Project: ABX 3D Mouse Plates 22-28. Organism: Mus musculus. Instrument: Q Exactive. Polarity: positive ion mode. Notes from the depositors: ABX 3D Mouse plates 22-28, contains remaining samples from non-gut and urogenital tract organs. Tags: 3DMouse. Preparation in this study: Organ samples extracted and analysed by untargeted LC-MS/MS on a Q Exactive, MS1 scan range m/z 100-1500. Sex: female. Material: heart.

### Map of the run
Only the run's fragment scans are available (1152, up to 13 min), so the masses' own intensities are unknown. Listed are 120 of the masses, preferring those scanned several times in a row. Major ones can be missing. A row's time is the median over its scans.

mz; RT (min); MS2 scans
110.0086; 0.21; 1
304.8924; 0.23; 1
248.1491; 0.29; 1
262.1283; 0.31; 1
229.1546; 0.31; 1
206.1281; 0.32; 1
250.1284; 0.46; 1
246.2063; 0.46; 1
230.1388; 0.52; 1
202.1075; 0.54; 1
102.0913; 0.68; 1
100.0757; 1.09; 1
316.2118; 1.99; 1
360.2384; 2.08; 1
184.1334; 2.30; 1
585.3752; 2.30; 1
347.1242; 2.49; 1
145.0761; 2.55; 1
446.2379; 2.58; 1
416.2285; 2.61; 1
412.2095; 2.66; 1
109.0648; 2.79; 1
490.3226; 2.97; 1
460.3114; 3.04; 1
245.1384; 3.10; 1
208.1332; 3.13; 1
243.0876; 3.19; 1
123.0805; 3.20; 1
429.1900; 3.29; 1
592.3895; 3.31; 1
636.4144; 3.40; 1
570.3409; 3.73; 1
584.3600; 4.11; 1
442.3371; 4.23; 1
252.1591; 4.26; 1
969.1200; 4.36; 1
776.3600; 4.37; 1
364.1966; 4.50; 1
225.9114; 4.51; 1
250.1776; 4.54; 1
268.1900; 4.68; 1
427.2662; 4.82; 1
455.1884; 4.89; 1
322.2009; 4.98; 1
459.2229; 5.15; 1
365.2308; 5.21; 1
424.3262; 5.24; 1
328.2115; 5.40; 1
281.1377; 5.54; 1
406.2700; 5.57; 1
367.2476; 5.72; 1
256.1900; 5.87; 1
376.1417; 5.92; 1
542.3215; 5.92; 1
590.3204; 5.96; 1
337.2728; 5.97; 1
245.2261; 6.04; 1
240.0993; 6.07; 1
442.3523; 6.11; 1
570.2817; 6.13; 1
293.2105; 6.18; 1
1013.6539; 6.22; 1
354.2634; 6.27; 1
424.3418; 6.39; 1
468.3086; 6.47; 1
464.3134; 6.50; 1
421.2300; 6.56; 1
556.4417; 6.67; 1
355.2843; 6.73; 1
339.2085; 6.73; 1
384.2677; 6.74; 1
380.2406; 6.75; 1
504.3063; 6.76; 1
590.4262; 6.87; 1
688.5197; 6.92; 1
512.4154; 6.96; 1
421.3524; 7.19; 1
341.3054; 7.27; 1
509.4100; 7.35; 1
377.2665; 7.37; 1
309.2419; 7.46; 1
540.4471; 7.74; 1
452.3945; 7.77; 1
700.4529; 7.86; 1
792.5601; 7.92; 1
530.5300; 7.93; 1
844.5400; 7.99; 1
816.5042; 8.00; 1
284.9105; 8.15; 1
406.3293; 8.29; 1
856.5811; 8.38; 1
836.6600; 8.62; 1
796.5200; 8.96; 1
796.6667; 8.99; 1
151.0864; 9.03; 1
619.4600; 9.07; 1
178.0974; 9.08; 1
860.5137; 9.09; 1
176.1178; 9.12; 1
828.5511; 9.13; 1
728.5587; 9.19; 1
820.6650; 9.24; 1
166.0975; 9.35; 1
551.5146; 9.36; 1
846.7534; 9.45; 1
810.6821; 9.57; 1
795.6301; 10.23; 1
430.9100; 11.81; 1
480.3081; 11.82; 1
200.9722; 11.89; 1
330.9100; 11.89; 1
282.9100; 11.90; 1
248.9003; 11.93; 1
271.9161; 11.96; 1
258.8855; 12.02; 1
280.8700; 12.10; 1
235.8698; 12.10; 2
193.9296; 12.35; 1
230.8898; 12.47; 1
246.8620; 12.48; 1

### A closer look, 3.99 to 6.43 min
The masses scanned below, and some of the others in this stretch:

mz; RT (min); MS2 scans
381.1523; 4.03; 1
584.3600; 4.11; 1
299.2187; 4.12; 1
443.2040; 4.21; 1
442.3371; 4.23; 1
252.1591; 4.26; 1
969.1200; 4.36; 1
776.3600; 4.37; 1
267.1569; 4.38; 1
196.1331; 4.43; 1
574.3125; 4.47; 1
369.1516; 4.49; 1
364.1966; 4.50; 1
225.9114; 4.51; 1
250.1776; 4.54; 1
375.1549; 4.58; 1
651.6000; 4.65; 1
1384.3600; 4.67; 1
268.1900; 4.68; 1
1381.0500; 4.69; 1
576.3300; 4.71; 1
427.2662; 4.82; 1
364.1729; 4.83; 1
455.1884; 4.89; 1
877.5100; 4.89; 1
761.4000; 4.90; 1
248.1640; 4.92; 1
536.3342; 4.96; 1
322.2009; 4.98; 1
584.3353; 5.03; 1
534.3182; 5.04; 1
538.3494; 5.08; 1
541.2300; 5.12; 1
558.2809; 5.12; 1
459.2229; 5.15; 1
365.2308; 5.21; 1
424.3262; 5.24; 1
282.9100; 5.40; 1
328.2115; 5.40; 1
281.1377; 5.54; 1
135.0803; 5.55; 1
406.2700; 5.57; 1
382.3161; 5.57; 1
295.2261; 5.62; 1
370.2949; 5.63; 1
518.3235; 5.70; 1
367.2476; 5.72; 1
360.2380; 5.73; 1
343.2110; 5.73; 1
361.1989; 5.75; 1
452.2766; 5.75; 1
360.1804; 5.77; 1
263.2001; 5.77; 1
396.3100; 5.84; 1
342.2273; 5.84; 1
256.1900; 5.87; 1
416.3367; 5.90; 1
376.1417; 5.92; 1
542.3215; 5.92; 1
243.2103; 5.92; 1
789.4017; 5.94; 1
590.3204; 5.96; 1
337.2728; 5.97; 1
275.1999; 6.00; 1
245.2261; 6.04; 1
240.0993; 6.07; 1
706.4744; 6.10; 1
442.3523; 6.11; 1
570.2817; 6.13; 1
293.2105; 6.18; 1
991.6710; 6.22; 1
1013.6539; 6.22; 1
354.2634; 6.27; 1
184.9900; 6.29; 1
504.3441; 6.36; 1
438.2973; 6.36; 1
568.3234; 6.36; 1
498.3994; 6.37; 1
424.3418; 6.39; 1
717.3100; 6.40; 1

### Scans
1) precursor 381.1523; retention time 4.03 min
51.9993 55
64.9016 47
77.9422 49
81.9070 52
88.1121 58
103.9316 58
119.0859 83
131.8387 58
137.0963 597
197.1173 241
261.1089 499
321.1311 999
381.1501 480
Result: Ion C17H26NaO8+, likely [M+Na]+ of C17H26O8; structure open. Likely class: Carboxylic acids and derivatives.
Assigned peaks: 119.0859 = C9H11+ | 137.0963 = C9H13O+ | 197.1173 = C11H17O3+ | 261.1089 = C13H18NaO4+ | 321.1311 = C15H22NaO6+ (loss of C2H4O2) | 381.1501 = C17H26NaO8+ (precursor)
Structure candidates for C17H26O8 [M+Na]+, most likely first: 7% CCC(=O)C(OC(C)=O)C1OC(C)C(C)C(OC(C)=O)C1OC(C)=O | 6% CCC1CC(COC(C)=O)C(OC(C)=O)C(OC(C)=O)C1OC(C)=O | 87% something else

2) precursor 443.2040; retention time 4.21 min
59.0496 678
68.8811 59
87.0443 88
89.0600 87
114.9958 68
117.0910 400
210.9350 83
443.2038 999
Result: Ranked ion formulas (unconfirmed): C18H36O10P+ 0.69; C23H32NaO7+ 0.27. If right, neutral C18H35O10P, [M+H]+. Assuming C18H36O10P+: peaks explained: 117.0910 C6H13O2+, 89.0600 C4H9O2+, 87.0443 C4H7O2+, 59.0496 C3H7O+. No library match.

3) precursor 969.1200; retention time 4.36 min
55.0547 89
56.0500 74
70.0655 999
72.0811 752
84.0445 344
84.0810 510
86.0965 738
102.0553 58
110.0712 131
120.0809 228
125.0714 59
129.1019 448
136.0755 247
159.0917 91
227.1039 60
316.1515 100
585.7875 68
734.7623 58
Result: Low-mass fragments fit 159.0917 C10H11N2+, 136.0755 C8H10NO+, 125.0714 C6H9N2O+, 120.0809 C8H10N+, 110.0712 C5H8N3+, 102.0553 C4H8NO2+, 86.0965 C5H12N+, 84.0810 C5H10N+, 84.0445 C4H6NO+, 72.0811 C4H10N+, 70.0655 C4H8N+, 56.0500 C3H6N+, 55.0547 C4H7+. No formula scored well. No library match.

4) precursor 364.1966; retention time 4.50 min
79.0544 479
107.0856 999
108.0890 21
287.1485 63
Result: Ion C16H30NO8+, likely [M+NH4]+ of C16H26O8; structure open. Likely class: Carboxylic acids and derivatives.
Assigned peaks: 79.0544 = C6H7+ | 107.0856 = C8H11+ | 287.1485 = C14H23O6+ (loss of C2H7NO2)
Structure candidates for C16H26O8 [M+NH4]+, most likely first: 20% 3,6,8-triacetyloxyoctyl acetate, CC(=O)OCCC(CCC(CCOC(C)=O)OC(C)=O)OC(C)=O | 8% [6-acetyloxy-2,5-bis(acetyloxymethyl)hexyl] acetate, CC(=O)OCC(CCC(COC(C)=O)COC(C)=O)COC(C)=O | 4% 2,7,8-triacetyloxyoctyl acetate, CC(=O)OCC(CCCCC(COC(C)=O)OC(C)=O)OC(C)=O | 4% (3,5,6-triacetyloxy-2-methylheptyl) acetate, CC(=O)OCC(C)C(CC(OC(C)=O)C(C)OC(C)=O)OC(C)=O | 64% something else

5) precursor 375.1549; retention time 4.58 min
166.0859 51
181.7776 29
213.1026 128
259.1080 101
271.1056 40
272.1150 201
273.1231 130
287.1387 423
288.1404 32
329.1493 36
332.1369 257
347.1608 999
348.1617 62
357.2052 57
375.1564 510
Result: Ion C19H23N2O6+, likely [M+H]+ of C19H22N2O6; structure open.
Assigned peaks: 166.0859 = C9H12NO2+ | 213.1026 = C13H13N2O+ | 259.1080 = C14H15N2O3+ | 272.1150 = C15H16N2O3+• | 273.1231 = C15H17N2O3+ | 287.1387 = C16H19N2O3+ (loss of C3H4O3) | 332.1369 = C17H20N2O5+• | 347.1608 = C18H23N2O5+ (loss of CO) | 375.1564 = C19H23N2O6+ (precursor)
Structure candidates for C19H22N2O6 [M+H]+, most likely first: 27% Cc1c(C=O)[nH]c(Cc2[nH]c(C=O)c(C)c2CCC(=O)O)c1CCC(=O)O | 4% COC(=O)CCc1c(C=O)[nH]c(C=C2NC(=O)C(CCC(=O)O)=C2C)c1C (in silico) | 3% COC(=O)CCc1c(C=C2NC(=O)C(C)=C2CCC(=O)O)[nH]c(C=O)c1C (in silico) | 66% something else

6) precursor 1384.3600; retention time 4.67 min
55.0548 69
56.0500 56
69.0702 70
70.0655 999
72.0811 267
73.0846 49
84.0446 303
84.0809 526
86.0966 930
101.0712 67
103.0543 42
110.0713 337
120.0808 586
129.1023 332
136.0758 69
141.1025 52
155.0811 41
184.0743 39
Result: Low-mass fragments fit 141.1025 C7H13N2O+, 136.0758 C8H10NO+, 129.1023 C6H13N2O+, 120.0808 C8H10N+, 110.0713 C5H8N3+, 101.0712 C4H9N2O+, 86.0966 C5H12N+, 84.0809 C5H10N+, 84.0446 C4H6NO+, 72.0811 C4H10N+, 70.0655 C4H8N+, 69.0702 C5H9+, 56.0500 C3H6N+, 55.0548 C4H7+. No formula scored well. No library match.

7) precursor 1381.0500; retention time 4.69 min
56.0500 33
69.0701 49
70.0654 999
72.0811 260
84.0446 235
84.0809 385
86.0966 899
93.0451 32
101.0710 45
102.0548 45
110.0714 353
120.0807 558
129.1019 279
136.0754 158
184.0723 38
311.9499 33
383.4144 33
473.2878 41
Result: Low-mass fragments fit 136.0754 C8H10NO+, 120.0807 C8H10N+, 110.0714 C5H8N3+, 86.0966 C5H12N+, 84.0809 C5H10N+, 84.0446 C4H6NO+, 72.0811 C4H10N+, 70.0654 C4H8N+. No formula scored well. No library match.

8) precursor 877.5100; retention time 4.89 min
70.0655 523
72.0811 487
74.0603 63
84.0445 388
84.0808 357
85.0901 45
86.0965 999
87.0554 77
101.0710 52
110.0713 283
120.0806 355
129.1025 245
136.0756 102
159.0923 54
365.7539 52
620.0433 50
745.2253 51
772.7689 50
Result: Low-mass fragments fit 159.0923 C10H11N2+, 136.0756 C8H10NO+, 129.1025 C6H13N2O+, 120.0806 C8H10N+, 110.0713 C5H8N3+, 101.0710 C4H9N2O+, 87.0554 C3H7N2O+, 86.0965 C5H12N+, 84.0808 C5H10N+, 84.0445 C4H6NO+, 74.0603 C3H8NO+, 72.0811 C4H10N+, 70.0655 C4H8N+. No formula scored well. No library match.

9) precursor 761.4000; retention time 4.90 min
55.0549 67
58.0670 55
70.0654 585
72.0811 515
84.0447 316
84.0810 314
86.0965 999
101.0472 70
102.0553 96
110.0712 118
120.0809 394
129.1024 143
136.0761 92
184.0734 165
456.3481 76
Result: Low-mass fragments fit 136.0761 C8H10NO+, 129.1024 C6H13N2O+, 120.0809 C8H10N+, 110.0712 C5H8N3+, 102.0553 C4H8NO2+, 86.0965 C5H12N+, 84.0810 C5H10N+, 84.0447 C4H6NO+, 72.0811 C4H10N+, 70.0654 C4H8N+, 55.0549 C4H7+. No formula scored well. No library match.

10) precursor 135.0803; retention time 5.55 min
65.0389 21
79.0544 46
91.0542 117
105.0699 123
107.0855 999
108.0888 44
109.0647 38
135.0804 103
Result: Ion formula C9H11O+; adduct and structure open. Likely class: Benzene and substituted derivatives.
Assigned peaks: 79.0544 = C6H7+ (loss of C3H4O) | 91.0542 = C7H7+ (loss of C2H4O) | 105.0699 = C8H9+ (loss of CH2O) | 107.0855 = C8H11+ (loss of CO) | 135.0804 = C9H11O+ (precursor)

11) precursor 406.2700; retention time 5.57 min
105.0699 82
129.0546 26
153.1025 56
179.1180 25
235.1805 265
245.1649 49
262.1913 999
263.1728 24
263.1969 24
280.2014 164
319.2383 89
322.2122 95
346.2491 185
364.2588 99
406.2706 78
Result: Ion formula C22H36N3O4+; adduct and structure open.
Assigned peaks: 105.0699 = C8H9+ | 153.1025 = C8H13N2O+ | 235.1805 = C14H23N2O+ | 245.1649 = C15H21N2O+ | 262.1913 = C15H24N3O+ | 280.2014 = C15H26N3O2+ | 319.2383 = C19H31N2O2+ (loss of C3H5NO2) | 322.2122 = C17H28N3O3+ (loss of C5H8O) | 346.2491 = C20H32N3O2+ (loss of C2H4O2) | 364.2588 = C20H34N3O3+ (loss of C2H2O) | 406.2706 = C22H36N3O4+ (precursor)

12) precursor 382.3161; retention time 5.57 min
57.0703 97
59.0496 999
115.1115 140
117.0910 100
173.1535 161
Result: Ion C19H44NO6+, likely [M+NH4]+ of C19H40O6; structure open. Likely class: Organooxygen compounds.
Assigned peaks: 57.0703 = C4H9+ | 59.0496 = C3H7O+ | 115.1115 = C7H15O+ | 117.0910 = C6H13O2+ | 173.1535 = C10H21O2+
Structure candidates for C19H40O6 [M+NH4]+, most likely first: 21% 5,8,11,14-tetramethyl-4,7,10,13,16-pentaoxaicosan-2-ol, CCCCOCC(C)OCC(C)OCC(C)OCC(C)OCC(C)O | 10% CCCCOC(C)COC(C)COC(C)COC(C)COC(C)CO | 6% CC(C)COC(C)COC(C)COC(C)COC(C)COC(C)CO | 63% something else

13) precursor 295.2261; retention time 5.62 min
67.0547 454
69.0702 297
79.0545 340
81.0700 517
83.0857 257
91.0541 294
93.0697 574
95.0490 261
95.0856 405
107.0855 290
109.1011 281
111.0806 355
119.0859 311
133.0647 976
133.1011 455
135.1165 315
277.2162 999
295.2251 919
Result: C18H30O3, [M+H]+: FA 18:3;O or an isomer (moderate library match). The places of the oxygens and of any double bond are not determined.
Assigned peaks: 67.0547 = C5H7+ | 69.0702 = C5H9+ | 79.0545 = C6H7+ | 81.0700 = C6H9+ | 83.0857 = C6H11+ | 91.0541 = C7H7+ | 93.0697 = C7H9+ | 95.0490 = C6H7O+ | 95.0856 = C7H11+ | 107.0855 = C8H11+ | 109.1011 = C8H13+ | 119.0859 = C9H11+ | 133.1011 = C10H13+ | 135.1165 = C10H15+ | 277.2162 = C18H29O2+ (loss of H2O) | 295.2251 = C18H31O3+ (precursor)

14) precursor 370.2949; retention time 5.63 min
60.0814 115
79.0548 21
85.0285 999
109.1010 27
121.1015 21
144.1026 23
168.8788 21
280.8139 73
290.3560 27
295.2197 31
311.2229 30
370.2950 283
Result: CAR 14:1, C21H39NO4, [M+H]+; acylcarnitine by its class-specific fragments. The chain is known only by its carbons and double bonds.
Assigned peaks: 60.0814 = C3H10N+ | 85.0285 = C4H5O2+ | 370.2950 = C21H40NO4+ (precursor)

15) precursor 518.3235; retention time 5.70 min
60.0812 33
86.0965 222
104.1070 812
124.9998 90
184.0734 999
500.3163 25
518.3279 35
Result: LPC 18:3, C26H48NO7P, [M+H]+; lysophosphatidylcholine by its class-specific fragments.
Assigned peaks: 86.0965 = C5H12N+ | 104.1070 = C5H14NO+ | 124.9998 = C2H6O4P+ | 184.0734 = C5H15NO4P+ | 518.3279 = C26H49NO7P+ (precursor)

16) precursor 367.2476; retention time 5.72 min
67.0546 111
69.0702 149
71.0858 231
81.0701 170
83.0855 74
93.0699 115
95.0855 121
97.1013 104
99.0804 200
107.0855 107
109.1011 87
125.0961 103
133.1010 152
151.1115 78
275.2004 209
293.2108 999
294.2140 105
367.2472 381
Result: Ion formula C21H35O5+; adduct and structure open.
Assigned peaks: 67.0546 = C5H7+ | 69.0702 = C5H9+ | 71.0858 = C5H11+ | 81.0701 = C6H9+ | 83.0855 = C6H11+ | 93.0699 = C7H9+ | 95.0855 = C7H11+ | 97.1013 = C7H13+ | 99.0804 = C6H11O+ | 107.0855 = C8H11+ | 109.1011 = C8H13+ | 125.0961 = C8H13O+ | 133.1010 = C10H13+ | 151.1115 = C10H15O+ | 275.2004 = C18H27O2+ (loss of C3H8O3) | 293.2108 = C18H29O3+ (loss of C3H6O2) | 367.2472 = C21H35O5+ (precursor)

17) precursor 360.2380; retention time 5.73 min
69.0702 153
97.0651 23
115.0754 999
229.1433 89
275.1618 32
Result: Best ion formula, uncertain: C18H34NO6+.
Assigned peaks: 69.0702 = C5H9+ | 115.0754 = C6H11O2+ | 229.1433 = C12H21O4+
Structure candidates for C18H30O6 [M+NH4]+, most likely first: 19% 1,8,15-trioxacyclohenicosane-2,9,16-trione, O=C1CCCCCOC(=O)CCCCCOC(=O)CCCCCO1 | 12% CC1CCCC(=O)OC(C)CCCC(=O)OC(C)CCCC(=O)O1 | 69% something else

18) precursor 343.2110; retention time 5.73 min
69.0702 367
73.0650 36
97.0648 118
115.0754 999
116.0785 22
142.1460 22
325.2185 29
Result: Ranked ion formulas (unconfirmed): C18H31O6+ 0.85. Assuming C18H31O6+: fragment formulas: 115.0754 C6H11O2+, 97.0648 C6H9O+, 69.0702 C5H9+. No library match.

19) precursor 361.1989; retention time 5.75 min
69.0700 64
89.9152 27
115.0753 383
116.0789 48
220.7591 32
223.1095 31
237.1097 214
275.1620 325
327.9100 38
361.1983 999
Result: Ion formula C19H30NaO5+; adduct and structure open. A better scan would help confirm this.
Assigned peaks: 69.0700 = C5H9+ | 115.0753 = C6H11O2+ | 237.1097 = C11H18NaO4+ | 275.1620 = C15H24NaO3+ (loss of C4H6O2) | 361.1983 = C19H30NaO5+ (precursor)
Structure candidates for C19H30O5 [M+Na]+, most likely first: 10% Lapiferine, CC=CC(=O)OC1CC2OC2C(O)C2(C)CCC(O)(C(C)C)C12C | 90% something else

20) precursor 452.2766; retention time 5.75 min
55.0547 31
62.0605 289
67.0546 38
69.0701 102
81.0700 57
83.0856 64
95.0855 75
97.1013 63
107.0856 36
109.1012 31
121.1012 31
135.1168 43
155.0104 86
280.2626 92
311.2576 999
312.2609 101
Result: lysophosphatidylethanolamine; LPE 16:1; C21H42NO7P; [M+H]+.
Assigned peaks: 62.0605 = C2H8NO+ | 69.0701 = C5H9+ | 81.0700 = C6H9+ | 83.0856 = C6H11+ | 95.0855 = C7H11+ | 97.1013 = C7H13+ | 135.1168 = C10H15+ | 155.0104 = C3H8O5P+ | 280.2626 = C18H34NO+ | 311.2576 = C19H35O3+

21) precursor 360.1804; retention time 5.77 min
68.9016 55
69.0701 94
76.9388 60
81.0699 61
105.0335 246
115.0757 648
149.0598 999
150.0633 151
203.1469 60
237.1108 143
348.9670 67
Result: Ion C20H26NO5+, likely [M+NH4]+ of C20H22O5; structure open.
Assigned peaks: 69.0701 = C5H9+ | 81.0699 = C6H9+ | 105.0335 = C7H5O+ | 115.0757 = C6H11O2+ | 149.0598 = C9H9O2+

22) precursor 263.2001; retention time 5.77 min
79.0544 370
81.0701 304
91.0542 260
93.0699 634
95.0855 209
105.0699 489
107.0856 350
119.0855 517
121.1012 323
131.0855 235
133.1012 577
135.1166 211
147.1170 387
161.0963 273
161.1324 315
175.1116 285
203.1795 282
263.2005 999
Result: Ion formula C17H27O2+; adduct and structure open.
Assigned peaks: 79.0544 = C6H7+ | 81.0701 = C6H9+ | 91.0542 = C7H7+ | 93.0699 = C7H9+ | 95.0855 = C7H11+ | 105.0699 = C8H9+ | 107.0856 = C8H11+ | 119.0855 = C9H11+ | 121.1012 = C9H13+ | 131.0855 = C10H11+ | 133.1012 = C10H13+ | 135.1166 = C10H15+ | 147.1170 = C11H15+ | 161.0963 = C11H13O+ | 161.1324 = C12H17+ | 175.1116 = C12H15O+ (loss of C5H12O) | 203.1795 = C15H23+ (loss of C2H4O2) | 263.2005 = C17H27O2+ (precursor)

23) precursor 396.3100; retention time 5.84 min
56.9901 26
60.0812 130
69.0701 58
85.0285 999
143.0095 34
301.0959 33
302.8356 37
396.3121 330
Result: Ion formula C23H42NO4+; adduct and structure open.
Assigned peaks: 60.0812 = C3H10N+ | 69.0701 = C5H9+ | 85.0285 = C4H5O2+ | 396.3121 = C23H42NO4+ (precursor)

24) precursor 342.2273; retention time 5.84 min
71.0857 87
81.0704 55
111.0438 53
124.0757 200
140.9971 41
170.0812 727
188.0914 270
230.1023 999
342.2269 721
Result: Level 4: C18H32NO5+.
Assigned peaks: 71.0857 = C5H11+ | 81.0704 = C6H9+ | 111.0438 = C6H7O2+ | 124.0757 = C7H10NO+ | 170.0812 = C8H12NO3+ | 188.0914 = C8H14NO4+ | 230.1023 = C10H16NO5+ | 342.2269 = C18H32NO5+ (precursor)

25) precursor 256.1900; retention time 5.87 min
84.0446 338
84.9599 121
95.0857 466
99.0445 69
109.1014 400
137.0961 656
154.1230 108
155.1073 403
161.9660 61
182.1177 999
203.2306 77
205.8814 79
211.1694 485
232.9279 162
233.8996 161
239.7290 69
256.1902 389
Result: Ion formula C14H26NO3+; adduct and structure open.
Assigned peaks: 84.0446 = C4H6NO+ | 95.0857 = C7H11+ | 99.0445 = C5H7O2+ | 109.1014 = C8H13+ | 137.0961 = C9H13O+ | 154.1230 = C9H16NO+ | 155.1073 = C9H15O2+ | 182.1177 = C10H16NO2+ (loss of C4H10O) | 211.1694 = C13H23O2+ (loss of CH3NO) | 256.1902 = C14H26NO3+ (precursor)

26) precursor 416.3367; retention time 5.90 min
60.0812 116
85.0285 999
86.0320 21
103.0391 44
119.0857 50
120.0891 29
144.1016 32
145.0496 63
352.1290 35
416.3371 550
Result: Lipid: CAR 16:0;O (C23H45NO5, [M+H]+).
Assigned peaks: 60.0812 = C3H10N+ | 85.0285 = C4H5O2+ | 103.0391 = C4H7O3+ | 119.0857 = C9H11+ | 145.0496 = C6H9O4+ | 416.3371 = C23H46NO5+ (precursor)

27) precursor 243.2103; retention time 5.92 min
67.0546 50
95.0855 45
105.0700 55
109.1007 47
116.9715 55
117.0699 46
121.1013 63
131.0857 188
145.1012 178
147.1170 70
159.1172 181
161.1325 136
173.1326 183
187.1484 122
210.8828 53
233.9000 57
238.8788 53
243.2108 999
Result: Ion formula C18H27+; adduct and structure open.
Assigned peaks: 67.0546 = C5H7+ | 95.0855 = C7H11+ | 105.0700 = C8H9+ | 109.1007 = C8H13+ | 117.0699 = C9H9+ | 121.1013 = C9H13+ | 131.0857 = C10H11+ | 145.1012 = C11H13+ (loss of C7H14) | 147.1170 = C11H15+ (loss of C7H12) | 159.1172 = C12H15+ (loss of C6H12) | 161.1325 = C12H17+ (loss of C6H10) | 173.1326 = C13H17+ (loss of C5H10) | 187.1484 = C14H19+ (loss of C4H8) | 243.2108 = C18H27+ (precursor)
Structure candidates for C18H28O [M+H-H2O]+, most likely first: 4% CCC=CCC=CCC=CC=CC(O)CC=CCC (in silico) | 3% CCC=CCC=CC=CC(O)CC=CCC=CCC (in silico) | 3% CCC=CCC=CCC=CCC=CC=CC(O)CC (in silico) | 90% something else

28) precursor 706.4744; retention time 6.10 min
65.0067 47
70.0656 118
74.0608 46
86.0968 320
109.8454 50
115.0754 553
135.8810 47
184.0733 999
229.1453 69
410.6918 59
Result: Low-mass fragments fit 115.0754 C6H11O2+, 86.0968 C5H12N+, 70.0656 C4H8N+. No formula scored well. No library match.

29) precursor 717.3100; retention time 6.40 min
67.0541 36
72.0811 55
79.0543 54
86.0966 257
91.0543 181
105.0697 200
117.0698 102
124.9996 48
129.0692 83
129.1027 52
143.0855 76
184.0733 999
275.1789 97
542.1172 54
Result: Low-mass fragments fit 143.0855 C11H11+, 129.1027 C6H13N2O+, 117.0698 C9H9+, 105.0697 C8H9+, 91.0543 C7H7+, 86.0966 C5H12N+, 79.0543 C6H7+, 72.0811 C4H10N+. No formula scored well. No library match.

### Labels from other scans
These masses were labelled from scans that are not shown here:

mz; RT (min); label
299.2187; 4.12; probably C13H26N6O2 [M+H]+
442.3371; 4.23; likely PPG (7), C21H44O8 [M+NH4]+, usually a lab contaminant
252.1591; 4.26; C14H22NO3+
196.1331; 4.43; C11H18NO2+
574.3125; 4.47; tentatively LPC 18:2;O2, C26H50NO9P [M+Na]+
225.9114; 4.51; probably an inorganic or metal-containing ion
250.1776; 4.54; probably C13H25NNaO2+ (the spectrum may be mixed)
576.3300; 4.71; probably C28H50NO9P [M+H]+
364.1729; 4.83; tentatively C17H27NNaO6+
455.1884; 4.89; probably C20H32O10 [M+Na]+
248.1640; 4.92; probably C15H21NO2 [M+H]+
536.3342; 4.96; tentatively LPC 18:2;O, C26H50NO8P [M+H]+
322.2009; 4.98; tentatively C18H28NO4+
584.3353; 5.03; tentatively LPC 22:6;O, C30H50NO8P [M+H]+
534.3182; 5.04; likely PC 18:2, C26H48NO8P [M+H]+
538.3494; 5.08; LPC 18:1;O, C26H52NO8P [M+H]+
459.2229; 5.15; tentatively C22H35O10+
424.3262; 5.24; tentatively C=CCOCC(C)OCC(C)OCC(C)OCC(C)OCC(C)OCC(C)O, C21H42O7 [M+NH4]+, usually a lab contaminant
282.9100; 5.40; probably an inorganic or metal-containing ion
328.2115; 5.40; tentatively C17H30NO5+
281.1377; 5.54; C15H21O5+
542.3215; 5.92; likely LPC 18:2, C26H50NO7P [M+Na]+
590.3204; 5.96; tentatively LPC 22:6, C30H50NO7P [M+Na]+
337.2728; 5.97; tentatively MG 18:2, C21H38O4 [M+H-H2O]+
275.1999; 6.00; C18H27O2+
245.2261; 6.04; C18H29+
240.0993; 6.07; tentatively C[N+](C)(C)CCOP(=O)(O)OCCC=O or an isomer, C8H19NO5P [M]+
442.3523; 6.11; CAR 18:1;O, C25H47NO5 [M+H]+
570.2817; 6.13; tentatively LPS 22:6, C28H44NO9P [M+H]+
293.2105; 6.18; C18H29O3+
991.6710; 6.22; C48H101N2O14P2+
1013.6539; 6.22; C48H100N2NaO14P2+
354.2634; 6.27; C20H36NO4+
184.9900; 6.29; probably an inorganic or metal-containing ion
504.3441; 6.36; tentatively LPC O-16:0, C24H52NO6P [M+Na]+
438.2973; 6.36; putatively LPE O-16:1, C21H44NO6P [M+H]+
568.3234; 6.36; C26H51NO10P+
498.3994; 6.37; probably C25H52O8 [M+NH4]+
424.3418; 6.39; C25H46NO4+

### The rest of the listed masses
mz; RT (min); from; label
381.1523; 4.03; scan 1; probably C17H26O8 [M+Na]+
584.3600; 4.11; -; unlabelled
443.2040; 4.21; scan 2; unlabelled
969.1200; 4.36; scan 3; unlabelled
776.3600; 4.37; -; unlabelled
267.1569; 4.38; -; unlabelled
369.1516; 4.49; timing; probably [M+Na]+ of the molecule that gives 364.1966 (C16H26O8)
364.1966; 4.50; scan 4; probably C16H26O8 [M+NH4]+
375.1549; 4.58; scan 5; probably C19H22N2O6 [M+H]+
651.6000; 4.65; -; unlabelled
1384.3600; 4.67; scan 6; unlabelled
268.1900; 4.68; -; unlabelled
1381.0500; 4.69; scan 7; unlabelled
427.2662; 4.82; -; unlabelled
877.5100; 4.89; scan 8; unlabelled
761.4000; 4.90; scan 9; unlabelled
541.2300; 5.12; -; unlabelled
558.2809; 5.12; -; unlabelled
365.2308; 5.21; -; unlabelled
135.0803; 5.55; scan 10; C9H11O+
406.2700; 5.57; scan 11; C22H36N3O4+
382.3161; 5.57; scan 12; probably C19H40O6 [M+NH4]+
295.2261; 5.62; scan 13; tentatively FA 18:3;O or an isomer, C18H30O3 [M+H]+
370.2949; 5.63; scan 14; CAR 14:1, C21H39NO4 [M+H]+
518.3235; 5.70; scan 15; LPC 18:3, C26H48NO7P [M+H]+
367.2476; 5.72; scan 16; C21H35O5+
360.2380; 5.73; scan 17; tentatively C18H34NO6+
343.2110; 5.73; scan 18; unlabelled
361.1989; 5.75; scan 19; probably C19H30NaO5+
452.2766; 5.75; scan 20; LPE 16:1, C21H42NO7P [M+H]+
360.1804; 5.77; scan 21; probably C20H22O5 [M+NH4]+
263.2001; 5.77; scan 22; C17H27O2+
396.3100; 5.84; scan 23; C23H42NO4+
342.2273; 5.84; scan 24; C18H32NO5+
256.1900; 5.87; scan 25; C14H26NO3+
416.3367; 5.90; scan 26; CAR 16:0;O, C23H45NO5 [M+H]+
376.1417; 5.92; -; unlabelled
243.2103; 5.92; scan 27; C18H27+
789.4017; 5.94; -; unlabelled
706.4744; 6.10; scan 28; unlabelled
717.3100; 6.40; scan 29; unlabelled

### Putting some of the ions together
- At 4.50 min, 2 masses probably come from one molecule, C16H26O8: 364.1966 [M+NH4]+ and 369.1516 [M+Na]+.